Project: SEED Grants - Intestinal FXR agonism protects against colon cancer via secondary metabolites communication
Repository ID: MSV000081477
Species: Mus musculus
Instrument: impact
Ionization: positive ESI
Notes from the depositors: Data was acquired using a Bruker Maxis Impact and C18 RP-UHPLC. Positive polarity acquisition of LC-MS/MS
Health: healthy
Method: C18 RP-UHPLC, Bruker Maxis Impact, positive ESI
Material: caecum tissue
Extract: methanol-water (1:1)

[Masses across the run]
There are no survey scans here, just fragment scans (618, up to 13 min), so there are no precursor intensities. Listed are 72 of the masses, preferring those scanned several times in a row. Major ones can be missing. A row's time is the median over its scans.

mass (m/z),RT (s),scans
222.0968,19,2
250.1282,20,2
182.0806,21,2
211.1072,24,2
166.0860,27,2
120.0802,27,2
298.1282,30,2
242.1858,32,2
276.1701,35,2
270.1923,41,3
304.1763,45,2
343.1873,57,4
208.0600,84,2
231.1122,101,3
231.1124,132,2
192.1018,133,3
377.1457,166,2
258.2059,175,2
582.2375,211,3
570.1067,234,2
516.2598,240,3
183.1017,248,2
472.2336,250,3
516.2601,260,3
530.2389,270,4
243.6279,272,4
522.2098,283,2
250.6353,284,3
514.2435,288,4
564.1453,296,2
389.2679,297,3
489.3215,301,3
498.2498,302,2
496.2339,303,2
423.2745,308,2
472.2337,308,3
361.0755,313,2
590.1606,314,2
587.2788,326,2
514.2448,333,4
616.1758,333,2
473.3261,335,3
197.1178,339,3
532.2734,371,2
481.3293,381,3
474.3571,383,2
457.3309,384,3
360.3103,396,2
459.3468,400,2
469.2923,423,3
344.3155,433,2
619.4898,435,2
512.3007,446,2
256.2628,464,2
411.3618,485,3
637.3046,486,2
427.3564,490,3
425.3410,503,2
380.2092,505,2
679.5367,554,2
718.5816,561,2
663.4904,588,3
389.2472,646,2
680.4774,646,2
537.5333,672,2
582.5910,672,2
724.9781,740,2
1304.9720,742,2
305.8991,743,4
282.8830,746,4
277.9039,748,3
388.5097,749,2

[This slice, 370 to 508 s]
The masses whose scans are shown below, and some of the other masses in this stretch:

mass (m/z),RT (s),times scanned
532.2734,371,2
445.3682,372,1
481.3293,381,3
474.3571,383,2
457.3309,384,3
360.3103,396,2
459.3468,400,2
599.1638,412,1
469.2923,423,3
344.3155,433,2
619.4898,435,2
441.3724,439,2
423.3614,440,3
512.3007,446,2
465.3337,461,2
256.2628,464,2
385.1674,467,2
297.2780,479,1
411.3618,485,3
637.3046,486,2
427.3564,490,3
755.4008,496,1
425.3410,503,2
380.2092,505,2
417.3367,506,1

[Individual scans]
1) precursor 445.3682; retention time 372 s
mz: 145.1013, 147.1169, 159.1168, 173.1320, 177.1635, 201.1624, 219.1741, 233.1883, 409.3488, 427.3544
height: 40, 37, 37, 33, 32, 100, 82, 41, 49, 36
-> Composition C29H49O3+; not identified further.
Fragment ions: 145.1013 = C11H13+; 147.1169 = C11H15+; 159.1168 = C12H15+; 173.1320 = C13H17+; 177.1635 = C13H21+; 201.1624 = C15H21+; 219.1741 = C15H23O+; 233.1883 = C16H25O+; 427.3544 = C29H47O2+ (loss of H2O)

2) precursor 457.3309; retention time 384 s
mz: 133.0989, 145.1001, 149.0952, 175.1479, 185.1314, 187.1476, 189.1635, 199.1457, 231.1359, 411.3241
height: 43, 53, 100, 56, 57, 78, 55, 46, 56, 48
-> Composition C29H45O4+; not identified further.
Fragment ions: 145.1001 = C11H13+; 149.0952 = C10H13O+; 175.1479 = C13H19+; 185.1314 = C14H17+; 187.1476 = C14H19+; 189.1635 = C14H21+; 231.1359 = C15H19O2+; 411.3241 = C28H43O2+ (loss of CH2O2)

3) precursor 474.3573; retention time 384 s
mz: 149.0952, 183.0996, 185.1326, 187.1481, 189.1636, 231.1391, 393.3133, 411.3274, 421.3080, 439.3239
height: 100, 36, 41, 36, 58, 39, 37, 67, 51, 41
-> Ion C29H48NO4+, likely [M+NH4]+ of C29H44O4; structure open.
Fragment ions: 149.0952 = C10H13O+; 185.1326 = C14H17+; 187.1481 = C14H19+; 189.1636 = C14H21+; 393.3133 = C28H41O+; 421.3080 = C29H41O2+ (loss of 2 H2O + NH3)
Structure candidates for C29H44O4 [M+NH4]+, most likely first: CC(C)=CCCC1=C2C(CC3(C)C2CC(O)C2C4(C)CCC(O)C(C)C4CCC23C)OC1=O: 0.06; 30-Norhederagenin, C=C1CCC2(C(=O)O)CCC3(C)C(=CCC4C5(C)CCC(O)C(C)(CO)C5CCC43C)C2C1: 0.03; CC1CCCC2(C(=O)O)CCC3(C)C(=CCC4C5(C)CC(=O)C(O)C(C)(C)C5CCC43C)C12: 0.03; not listed: 0.88

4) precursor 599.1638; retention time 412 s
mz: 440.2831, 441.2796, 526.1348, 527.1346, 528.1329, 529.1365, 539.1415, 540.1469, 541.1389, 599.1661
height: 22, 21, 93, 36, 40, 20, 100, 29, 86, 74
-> Mass differences fit C2H4O2 to 539.1415.

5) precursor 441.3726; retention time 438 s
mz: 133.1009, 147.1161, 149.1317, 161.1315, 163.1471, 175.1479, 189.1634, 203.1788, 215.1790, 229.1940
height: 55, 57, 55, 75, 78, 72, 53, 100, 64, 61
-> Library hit: Soyaspongenol C; C30H48O2; [M+H]+; CC1(C)C=CC2(C)CCC3(C)C(=CCC4C5(C)CCC(O)C(C)(CO)C5CCC43C)C2C1. A positional isomer or stereoisomer could give the same spectrum. (Prenol lipids).
Fragment ions: 133.1009 = C10H13+; 147.1161 = C11H15+; 149.1317 = C11H17+; 161.1315 = C12H17+; 163.1471 = C12H19+; 175.1479 = C13H19+; 189.1634 = C14H21+; 203.1788 = C15H23+; 215.1790 = C16H23+; 229.1940 = C17H25+

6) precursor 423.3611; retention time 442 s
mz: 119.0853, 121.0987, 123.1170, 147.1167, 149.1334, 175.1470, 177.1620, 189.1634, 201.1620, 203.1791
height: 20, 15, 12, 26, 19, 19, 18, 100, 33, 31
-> Elutes with scan 5, and the two masses fit one molecule, C30H48O2, as [M+H]+ there and [M+H-H2O]+ here. The ion is then C30H47O+.
Fragment ions: 119.0853 = C9H11+; 123.1170 = C9H15+; 147.1167 = C11H15+; 175.1470 = C13H19+; 189.1634 = C14H21+; 201.1620 = C15H21+; 203.1791 = C15H23+

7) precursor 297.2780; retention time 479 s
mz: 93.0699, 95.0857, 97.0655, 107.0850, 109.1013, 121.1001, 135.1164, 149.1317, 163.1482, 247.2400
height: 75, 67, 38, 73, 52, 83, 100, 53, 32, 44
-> [M+H]+ of FA 18:1 methyl ester, C19H36O2.
Fragment ions: 93.0699 = C7H9+; 95.0857 = C7H11+; 107.0850 = C8H11+; 109.1013 = C8H13+; 121.1001 = C9H13+; 135.1164 = C10H15+; 149.1317 = C11H17+; 163.1482 = C12H19+; 247.2400 = C18H31+

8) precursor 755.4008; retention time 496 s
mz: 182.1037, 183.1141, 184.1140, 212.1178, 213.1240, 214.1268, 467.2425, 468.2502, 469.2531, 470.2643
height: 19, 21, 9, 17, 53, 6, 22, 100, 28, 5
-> Formula C41H51FN8O5 ([M+H]+), rings plus double bonds: 20. No structure assigned.
Fragment ions: 183.1141 = C6H16FN2O3+

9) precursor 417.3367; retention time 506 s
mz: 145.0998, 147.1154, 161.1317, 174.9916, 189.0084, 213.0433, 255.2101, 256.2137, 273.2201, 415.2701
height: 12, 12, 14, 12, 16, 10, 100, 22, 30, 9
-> Composition C27H45O3+; not identified further. Class: Steroids and steroid derivatives.
Fragment ions: 145.0998 = C11H13+; 147.1154 = C11H15+; 161.1317 = C12H17+; 255.2101 = C19H27+; 273.2201 = C19H29O+
Structure candidates for C27H44O3 [M+H]+, most likely first: Tigogenin, CC1CCC2(OC1)OC1CC3C4CCC5CC(O)CCC5(C)C4CCC3(C)C1C2C: 0.36; CC1=C(CCC(C)CO)OC2CC3C4CCC5CC(O)CCC5(C)C4CCC3(C)C12: 0.08; CC1CCC2(OC1)OC1CC3C4CCC5CCC(O)CC5(C)C4CCC3(C)C1C2C: 0.06; CC1CCC2(OC1)OC1CC3C4CCC5CCCCC5(C)C4CC(O)C3(C)C1C2C: 0.03; not listed: 0.47

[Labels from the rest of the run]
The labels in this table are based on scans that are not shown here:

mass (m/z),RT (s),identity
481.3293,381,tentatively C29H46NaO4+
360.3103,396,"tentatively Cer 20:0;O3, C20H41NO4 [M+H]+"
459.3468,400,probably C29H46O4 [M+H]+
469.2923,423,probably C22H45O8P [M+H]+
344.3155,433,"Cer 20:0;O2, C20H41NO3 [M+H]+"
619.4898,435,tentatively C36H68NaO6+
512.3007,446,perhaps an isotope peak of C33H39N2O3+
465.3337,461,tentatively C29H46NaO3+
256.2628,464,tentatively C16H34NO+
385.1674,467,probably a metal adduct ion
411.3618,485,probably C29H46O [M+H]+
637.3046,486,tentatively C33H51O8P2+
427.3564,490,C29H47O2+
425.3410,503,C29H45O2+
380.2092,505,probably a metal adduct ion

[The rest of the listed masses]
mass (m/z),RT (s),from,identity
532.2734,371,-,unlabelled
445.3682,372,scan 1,C29H49O3+
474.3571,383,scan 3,probably C29H44O4 [M+NH4]+
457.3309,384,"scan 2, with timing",probably [M+H]+ of the molecule that gives 474.3571 (C29H44O4)
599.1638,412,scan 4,unlabelled
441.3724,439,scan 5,"putatively Soyaspongenol C, C30H48O2 [M+H]+"
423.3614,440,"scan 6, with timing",probably [M+H-H2O]+ of the molecule that gives 441.3724 (putatively Soyaspongenol C)
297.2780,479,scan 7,"FA 18:1 methyl ester, C19H36O2 [M+H]+"
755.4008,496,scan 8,probably C41H51FN8O5 [M+H]+
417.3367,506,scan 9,C27H45O3+

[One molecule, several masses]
- At 383 s, 2 masses probably come from one molecule, C29H44O4: 474.3571 [M+NH4]+ and 457.3309 [M+H]+.
- At 439 s, 2 masses probably come from one molecule, putatively Soyaspongenol C (C30H48O2): 441.3724 [M+H]+ and 423.3614 [M+H-H2O]+.